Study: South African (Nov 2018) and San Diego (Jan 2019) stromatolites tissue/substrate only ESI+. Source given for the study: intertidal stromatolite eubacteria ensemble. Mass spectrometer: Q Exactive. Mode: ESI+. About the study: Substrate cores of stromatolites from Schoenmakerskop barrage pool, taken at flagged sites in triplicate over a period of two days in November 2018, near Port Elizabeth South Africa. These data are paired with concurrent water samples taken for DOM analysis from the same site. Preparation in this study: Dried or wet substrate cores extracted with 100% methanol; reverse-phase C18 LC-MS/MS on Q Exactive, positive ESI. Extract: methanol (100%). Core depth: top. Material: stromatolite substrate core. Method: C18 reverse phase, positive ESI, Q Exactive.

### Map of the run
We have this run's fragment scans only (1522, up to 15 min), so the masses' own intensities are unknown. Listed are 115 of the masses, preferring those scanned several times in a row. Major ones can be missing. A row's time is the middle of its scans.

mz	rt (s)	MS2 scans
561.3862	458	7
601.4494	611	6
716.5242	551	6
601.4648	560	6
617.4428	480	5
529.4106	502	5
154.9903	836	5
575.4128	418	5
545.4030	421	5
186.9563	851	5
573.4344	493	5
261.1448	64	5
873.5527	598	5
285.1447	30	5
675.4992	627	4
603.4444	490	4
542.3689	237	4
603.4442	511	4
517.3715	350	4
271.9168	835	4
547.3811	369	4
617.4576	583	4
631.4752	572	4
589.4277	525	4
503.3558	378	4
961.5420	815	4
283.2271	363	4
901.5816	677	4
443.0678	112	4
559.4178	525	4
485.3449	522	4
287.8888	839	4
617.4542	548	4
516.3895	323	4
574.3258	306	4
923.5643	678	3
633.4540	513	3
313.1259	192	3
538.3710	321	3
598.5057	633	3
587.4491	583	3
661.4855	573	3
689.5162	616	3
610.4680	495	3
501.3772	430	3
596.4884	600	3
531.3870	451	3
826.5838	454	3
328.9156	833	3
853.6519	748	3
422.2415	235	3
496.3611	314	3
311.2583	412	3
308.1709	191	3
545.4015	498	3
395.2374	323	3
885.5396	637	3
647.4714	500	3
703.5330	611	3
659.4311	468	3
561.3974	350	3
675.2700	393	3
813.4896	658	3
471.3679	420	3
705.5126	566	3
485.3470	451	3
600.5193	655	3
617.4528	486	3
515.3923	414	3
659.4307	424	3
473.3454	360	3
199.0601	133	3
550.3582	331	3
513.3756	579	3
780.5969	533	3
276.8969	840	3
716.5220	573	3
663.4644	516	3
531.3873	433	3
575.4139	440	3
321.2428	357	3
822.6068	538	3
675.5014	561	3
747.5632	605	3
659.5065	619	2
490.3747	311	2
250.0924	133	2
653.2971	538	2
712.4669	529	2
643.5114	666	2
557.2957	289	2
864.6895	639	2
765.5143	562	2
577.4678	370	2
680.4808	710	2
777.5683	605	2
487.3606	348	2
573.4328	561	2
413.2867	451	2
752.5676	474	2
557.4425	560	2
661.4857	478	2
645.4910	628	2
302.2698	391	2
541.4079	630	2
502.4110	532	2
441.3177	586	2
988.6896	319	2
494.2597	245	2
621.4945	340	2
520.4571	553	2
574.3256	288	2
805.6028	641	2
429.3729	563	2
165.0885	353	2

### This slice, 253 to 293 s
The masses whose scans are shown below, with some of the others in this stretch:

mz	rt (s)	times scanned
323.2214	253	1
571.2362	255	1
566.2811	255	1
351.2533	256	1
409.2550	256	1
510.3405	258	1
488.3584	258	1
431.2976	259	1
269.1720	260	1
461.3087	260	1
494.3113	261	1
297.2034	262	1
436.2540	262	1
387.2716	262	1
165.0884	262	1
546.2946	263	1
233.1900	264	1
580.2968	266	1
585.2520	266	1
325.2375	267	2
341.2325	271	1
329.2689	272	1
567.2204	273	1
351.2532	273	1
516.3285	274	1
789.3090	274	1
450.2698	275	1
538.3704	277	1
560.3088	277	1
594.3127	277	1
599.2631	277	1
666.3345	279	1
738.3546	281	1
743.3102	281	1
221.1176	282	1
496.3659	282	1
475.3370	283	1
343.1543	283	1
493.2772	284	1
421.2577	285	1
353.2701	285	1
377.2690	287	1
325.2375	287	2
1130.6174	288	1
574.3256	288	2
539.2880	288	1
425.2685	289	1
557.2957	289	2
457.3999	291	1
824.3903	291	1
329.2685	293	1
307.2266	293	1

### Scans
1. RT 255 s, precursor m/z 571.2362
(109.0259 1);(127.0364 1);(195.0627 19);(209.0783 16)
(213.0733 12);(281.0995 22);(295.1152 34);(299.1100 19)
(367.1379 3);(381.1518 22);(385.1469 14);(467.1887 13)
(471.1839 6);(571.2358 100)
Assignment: Fragments: 381.1518 C17H26NaO8+, 299.1100 C12H20NaO7+, 295.1152 C13H20NaO6+, 281.0995 C12H18NaO6+, 209.0783 C9H14NaO4+, 195.0627 C8H12NaO4+. Ion C25H40NaO13+, likely [M+Na]+ of C25H40O13; structure open. Class: Carboxylic acids and derivatives.
Structure candidates for C25H40O13 [M+Na]+, most likely first:
- COC(=O)CC(C)OC(=O)CC(C)OC(=O)CC(C)OC(=O)CC(C)OC(=O)CC(C)OC(=O)CC(C)O (in silico), p=18%
- CCC(O)C(=O)OC(CC)C(=O)OC(CC)C(=O)OC(CC)C(=O)OC(CC)C(=O)OC(CC)C(=O)OC, p=4%
- something else, p=78%

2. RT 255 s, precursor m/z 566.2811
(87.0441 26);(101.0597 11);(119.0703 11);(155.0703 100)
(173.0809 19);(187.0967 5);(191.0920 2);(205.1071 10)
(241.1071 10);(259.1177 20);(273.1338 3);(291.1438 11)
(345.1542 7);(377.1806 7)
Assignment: Comes out with scan 1, and the two masses fit one molecule, C25H40O13, as [M+Na]+ there and [M+NH4]+ here. The ion is then C25H44NO13+.
Structure candidates for C25H40O13 [M+NH4]+, most likely first:
- COC(=O)CC(C)OC(=O)CC(C)OC(=O)CC(C)OC(=O)CC(C)OC(=O)CC(C)OC(=O)CC(C)O (in silico), p=16%
- something else, p=84%

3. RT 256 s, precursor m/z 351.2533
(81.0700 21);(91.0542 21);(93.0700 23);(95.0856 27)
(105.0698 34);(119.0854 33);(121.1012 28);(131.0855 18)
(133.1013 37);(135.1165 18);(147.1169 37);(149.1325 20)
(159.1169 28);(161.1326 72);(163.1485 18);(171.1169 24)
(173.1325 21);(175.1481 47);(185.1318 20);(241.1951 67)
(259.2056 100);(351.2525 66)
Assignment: Assigned product ions: 259.2056 C18H27O+, 241.1951 C18H25+, 175.1481 C13H19+, 161.1326 C12H17+, 147.1169 C11H15+, 133.1013 C10H13+. Likely the lipid MG 18:4 (C21H34O4, [M+H]+).

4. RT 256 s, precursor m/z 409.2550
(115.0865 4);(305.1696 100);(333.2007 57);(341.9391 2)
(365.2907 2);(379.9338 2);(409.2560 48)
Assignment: Tentative formulas, best first: C18H37N2O8+ 0.20. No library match.

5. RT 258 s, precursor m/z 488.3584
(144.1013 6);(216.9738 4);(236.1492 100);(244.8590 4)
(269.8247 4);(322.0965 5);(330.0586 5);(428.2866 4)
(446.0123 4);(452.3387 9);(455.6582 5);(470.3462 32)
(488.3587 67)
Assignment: Neutral losses: H2O to 470.3462. Peaks explained: 470.3462 C26H48NO6+, 452.3387 C26H46NO5+, 236.1492 C10H22NO5+, 144.1013 C7H14NO2+. Best ion formula, uncertain: C26H50NO7+.

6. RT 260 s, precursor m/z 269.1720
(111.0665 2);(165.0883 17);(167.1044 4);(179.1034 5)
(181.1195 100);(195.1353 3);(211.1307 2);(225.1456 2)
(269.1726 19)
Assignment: No confident formula. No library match.

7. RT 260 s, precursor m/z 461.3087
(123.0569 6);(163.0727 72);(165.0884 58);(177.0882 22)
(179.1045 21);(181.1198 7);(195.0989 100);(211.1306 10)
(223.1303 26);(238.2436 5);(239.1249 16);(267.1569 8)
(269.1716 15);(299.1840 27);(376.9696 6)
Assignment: Ion C22H46NaO8+, likely [M+Na]+ of C22H46O8; structure open. Another ion of the same compound would help confirm this.

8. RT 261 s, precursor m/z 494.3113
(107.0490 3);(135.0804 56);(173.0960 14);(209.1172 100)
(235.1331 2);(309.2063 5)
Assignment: Fragment formulas: 309.2063 C18H29O4+, 209.1172 C12H17O3+, 173.0960 C12H13O+, 135.0804 C9H11O+. [M+NH4]+ of C27H40O7, probably CCCCOCCOCC(O)COc1ccc(C(C)(C)c2ccc(OCC(O)CO)cc2)cc1.
Structure candidates for C27H40O7 [M+NH4]+, most likely first:
- CCCCOCCOCC(O)COc1ccc(C(C)(C)c2ccc(OCC(O)CO)cc2)cc1, p=78%
- something else, p=22%

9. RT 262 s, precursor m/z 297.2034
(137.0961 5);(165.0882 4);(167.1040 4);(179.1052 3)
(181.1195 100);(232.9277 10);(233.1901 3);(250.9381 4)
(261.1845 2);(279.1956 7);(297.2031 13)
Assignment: Tentative formulas, best first: C15H30NaO4+ 0.17. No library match.

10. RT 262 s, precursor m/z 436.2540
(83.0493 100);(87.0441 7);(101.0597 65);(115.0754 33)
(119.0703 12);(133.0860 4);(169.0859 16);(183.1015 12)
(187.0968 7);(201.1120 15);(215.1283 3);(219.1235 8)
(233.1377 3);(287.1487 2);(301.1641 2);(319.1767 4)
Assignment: Assigned product ions: 169.0859 C9H13O3+, 115.0754 C6H11O2+, 101.0597 C5H9O2+, 83.0493 C5H7O+. Ion C20H38NO9+, likely [M+NH4]+ of C20H34O9; structure open.

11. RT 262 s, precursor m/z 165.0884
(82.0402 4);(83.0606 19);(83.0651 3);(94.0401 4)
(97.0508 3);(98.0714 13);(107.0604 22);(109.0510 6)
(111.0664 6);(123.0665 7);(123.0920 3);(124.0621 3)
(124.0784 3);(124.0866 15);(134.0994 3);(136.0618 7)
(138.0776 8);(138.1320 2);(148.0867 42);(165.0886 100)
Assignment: Neutral losses: HCN to 138.0776. Peaks explained: 98.0714 C4H8N3+, 83.0606 C4H7N2+. Best ion formula, uncertain: C6H9N6+.

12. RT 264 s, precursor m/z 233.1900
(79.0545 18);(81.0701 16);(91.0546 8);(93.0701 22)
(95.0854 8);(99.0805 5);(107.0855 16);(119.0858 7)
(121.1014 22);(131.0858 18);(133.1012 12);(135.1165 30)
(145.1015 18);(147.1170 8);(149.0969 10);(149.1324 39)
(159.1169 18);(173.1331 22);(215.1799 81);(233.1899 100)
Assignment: Fragments: 215.1799 C16H23+, 173.1331 C13H17+, 149.1324 C11H17+, 135.1165 C10H15+, 121.1014 C9H13+, 93.0701 C7H9+. The ion is C16H25O+.

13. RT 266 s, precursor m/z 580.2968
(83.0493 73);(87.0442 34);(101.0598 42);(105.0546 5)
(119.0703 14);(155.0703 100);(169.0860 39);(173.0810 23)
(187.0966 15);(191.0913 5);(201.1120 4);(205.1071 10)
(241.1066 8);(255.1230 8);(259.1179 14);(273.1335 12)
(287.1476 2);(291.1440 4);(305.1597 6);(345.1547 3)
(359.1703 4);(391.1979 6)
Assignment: Peaks explained: 169.0860 C9H13O3+, 155.0703 C8H11O3+, 101.0598 C5H9O2+, 83.0493 C5H7O+. Ion C26H46NO13+, likely [M+NH4]+ of C26H42O13; structure open.

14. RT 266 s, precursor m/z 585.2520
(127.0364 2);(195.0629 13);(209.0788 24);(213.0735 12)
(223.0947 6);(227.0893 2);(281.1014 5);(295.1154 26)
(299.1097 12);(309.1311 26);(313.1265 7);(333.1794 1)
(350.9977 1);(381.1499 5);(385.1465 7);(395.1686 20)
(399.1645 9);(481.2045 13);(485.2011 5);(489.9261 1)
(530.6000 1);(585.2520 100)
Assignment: Appears at about the same time as scan 13, and the two masses fit one molecule, C26H42O13, as [M+NH4]+ there and [M+Na]+ here. The ion is then C26H42NaO13+.

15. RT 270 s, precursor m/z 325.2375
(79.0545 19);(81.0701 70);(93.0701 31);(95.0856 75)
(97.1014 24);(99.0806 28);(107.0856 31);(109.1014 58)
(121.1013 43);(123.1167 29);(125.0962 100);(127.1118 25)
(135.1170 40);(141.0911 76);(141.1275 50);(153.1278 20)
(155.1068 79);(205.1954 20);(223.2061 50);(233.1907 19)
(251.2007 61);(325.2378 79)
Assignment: Peaks explained: 155.1068 C9H15O2+, 141.0911 C8H13O2+, 125.0962 C8H13O+, 95.0856 C7H11+. The ion is C19H33O4+.

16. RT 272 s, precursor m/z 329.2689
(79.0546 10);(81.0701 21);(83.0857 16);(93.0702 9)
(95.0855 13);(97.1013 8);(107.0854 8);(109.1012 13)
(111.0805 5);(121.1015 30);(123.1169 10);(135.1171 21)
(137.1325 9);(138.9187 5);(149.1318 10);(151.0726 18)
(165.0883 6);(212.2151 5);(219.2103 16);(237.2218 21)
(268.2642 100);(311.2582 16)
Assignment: Neutral losses: H2O to 311.2582. Fragments: 237.2218 C16H29O+, 135.1171 C10H15+, 121.1015 C9H13+, 81.0701 C6H9+. The ion is C19H37O4+.

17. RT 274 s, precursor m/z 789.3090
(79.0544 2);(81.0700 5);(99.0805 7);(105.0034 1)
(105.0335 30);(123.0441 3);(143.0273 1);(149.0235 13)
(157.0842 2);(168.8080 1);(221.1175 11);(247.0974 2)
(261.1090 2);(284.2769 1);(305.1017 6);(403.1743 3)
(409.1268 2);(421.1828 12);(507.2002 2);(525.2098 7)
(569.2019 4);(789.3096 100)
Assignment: Small ions: 123.0441 C7H7O2+, 99.0805 C6H11O+, 81.0700 C6H9+, 79.0544 C6H7+. No confident formula. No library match.

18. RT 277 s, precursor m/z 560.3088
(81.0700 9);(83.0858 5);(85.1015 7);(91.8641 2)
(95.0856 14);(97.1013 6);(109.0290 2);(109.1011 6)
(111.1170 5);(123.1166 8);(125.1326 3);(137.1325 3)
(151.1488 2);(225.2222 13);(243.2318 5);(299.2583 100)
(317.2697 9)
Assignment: Small ions: 123.1166 C9H15+, 97.1013 C7H13+, 95.0856 C7H11+, 85.1015 C6H13+, 81.0700 C6H9+. Tentative formulas, best first: C27H46NO11+ 0.18. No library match.

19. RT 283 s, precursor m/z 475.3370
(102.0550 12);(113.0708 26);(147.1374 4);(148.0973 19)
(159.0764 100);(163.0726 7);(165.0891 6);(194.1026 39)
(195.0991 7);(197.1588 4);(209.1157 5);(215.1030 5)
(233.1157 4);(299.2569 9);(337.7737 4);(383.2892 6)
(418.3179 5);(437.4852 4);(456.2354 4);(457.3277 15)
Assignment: Neutral losses: H2O to 457.3277. Small ions: 159.0764 C6H11N2O3+, 148.0973 C6H14NO3+, 113.0708 C5H9N2O+, 102.0550 C4H8NO2+. No confident formula. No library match.

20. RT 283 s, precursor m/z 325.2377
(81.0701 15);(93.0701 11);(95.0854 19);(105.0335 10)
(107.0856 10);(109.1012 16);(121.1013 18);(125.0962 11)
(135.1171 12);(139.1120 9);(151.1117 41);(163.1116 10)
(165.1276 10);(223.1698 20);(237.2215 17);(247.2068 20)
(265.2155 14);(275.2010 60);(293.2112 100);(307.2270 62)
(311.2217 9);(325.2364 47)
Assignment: The ion is C19H33O4+.

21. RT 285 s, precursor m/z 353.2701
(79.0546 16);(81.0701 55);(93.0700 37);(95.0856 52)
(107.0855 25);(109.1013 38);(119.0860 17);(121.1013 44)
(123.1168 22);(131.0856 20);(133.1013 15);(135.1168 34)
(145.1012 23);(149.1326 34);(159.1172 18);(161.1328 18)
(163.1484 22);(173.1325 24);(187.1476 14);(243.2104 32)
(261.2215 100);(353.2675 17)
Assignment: Fragment formulas: 261.2215 C18H29O+, 121.1013 C9H13+, 95.0856 C7H11+, 81.0701 C6H9+. The ion is C21H37O4+.

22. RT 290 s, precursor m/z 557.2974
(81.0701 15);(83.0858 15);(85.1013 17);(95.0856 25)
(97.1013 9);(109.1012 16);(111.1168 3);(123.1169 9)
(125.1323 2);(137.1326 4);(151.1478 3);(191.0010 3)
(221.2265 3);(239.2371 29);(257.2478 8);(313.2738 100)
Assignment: Fragments: 313.2738 C19H37O3+, 239.2371 C16H31O+, 109.1012 C8H13+, 95.0856 C7H11+, 85.1013 C6H13+, 83.0858 C6H11+. Ion C25H49O11S+, likely [M+H]+ of C25H48O11S; structure open. Class: Glycerolipids.

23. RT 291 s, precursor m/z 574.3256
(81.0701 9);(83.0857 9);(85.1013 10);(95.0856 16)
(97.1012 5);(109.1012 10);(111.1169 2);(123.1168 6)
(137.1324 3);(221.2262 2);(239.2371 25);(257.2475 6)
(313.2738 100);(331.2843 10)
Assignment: Fragment formulas: 313.2738 C19H37O3+, 239.2371 C16H31O+, 95.0856 C7H11+. Tentatively the lipid SQMG 16:0 (C25H48O11S, [M+NH4]+).

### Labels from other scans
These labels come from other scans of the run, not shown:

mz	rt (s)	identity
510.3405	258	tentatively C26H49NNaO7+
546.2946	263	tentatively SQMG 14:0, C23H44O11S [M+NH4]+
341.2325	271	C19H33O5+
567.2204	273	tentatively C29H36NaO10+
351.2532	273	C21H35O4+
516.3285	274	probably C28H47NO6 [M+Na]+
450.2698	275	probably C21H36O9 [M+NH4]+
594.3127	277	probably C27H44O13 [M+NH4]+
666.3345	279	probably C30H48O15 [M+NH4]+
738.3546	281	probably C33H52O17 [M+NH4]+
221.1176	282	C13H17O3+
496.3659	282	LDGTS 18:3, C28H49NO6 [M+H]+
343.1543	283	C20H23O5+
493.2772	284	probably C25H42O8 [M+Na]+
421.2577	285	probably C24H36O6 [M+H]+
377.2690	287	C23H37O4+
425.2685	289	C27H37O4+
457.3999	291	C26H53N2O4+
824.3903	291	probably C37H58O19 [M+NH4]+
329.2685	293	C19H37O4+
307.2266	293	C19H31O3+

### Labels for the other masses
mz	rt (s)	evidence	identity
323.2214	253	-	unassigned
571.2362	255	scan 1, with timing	probably [M+Na]+ of the molecule that gives 566.2811 (C25H40O13)
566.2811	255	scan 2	probably C25H40O13 [M+NH4]+
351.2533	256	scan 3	likely MG 18:4, C21H34O4 [M+H]+
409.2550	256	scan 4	unassigned
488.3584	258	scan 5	tentatively C26H50NO7+
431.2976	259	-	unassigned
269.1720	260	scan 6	unassigned
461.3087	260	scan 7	probably C22H46O8 [M+Na]+
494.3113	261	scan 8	likely CCCCOCCOCC(O)COc1ccc(C(C)(C)c2ccc(OCC(O)CO)cc2)cc1, C27H40O7 [M+NH4]+, usually a lab contaminant
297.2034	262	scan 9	unassigned
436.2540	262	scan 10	probably C20H34O9 [M+NH4]+
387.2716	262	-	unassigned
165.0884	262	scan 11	tentatively C6H9N6+
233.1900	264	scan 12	C16H25O+
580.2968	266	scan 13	probably C26H42O13 [M+NH4]+
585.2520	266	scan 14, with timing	probably [M+Na]+ of the molecule that gives 580.2968 (C26H42O13)
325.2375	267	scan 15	C19H33O4+
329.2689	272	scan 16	C19H37O4+
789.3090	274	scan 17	unassigned
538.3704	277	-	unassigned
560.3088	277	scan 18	unassigned
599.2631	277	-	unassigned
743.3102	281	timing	probably [M+Na]+ of the molecule that gives 738.3546 (C33H52O17)
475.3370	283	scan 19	unassigned
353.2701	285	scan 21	C21H37O4+
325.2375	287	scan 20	C19H33O4+
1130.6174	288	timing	probably [2M+NH4]+ of the molecule that gives 574.3256 (tentatively SQMG 16:0)
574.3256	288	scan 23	tentatively SQMG 16:0, C25H48O11S [M+NH4]+
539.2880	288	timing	probably [M+H-H2O]+ of the molecule that gives 574.3256 (tentatively SQMG 16:0)
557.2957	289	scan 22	probably C25H48O11S [M+H]+

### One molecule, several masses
- At 255 s, 2 masses probably come from one molecule, C25H40O13: 566.2811 [M+NH4]+ and 571.2362 [M+Na]+.
- At 266 s, 2 masses probably come from one molecule, C26H42O13: 580.2968 [M+NH4]+ and 585.2520 [M+Na]+.
- At 281 s, 2 masses probably come from one molecule, C33H52O17: 738.3546 [M+NH4]+ and 743.3102 [M+Na]+.
- At 288 s, 3 masses probably come from one molecule, tentatively SQMG 16:0 (C25H48O11S): 574.3256 [M+NH4]+, 539.2880 [M+H-H2O]+ and 1130.6174 [2M+NH4]+.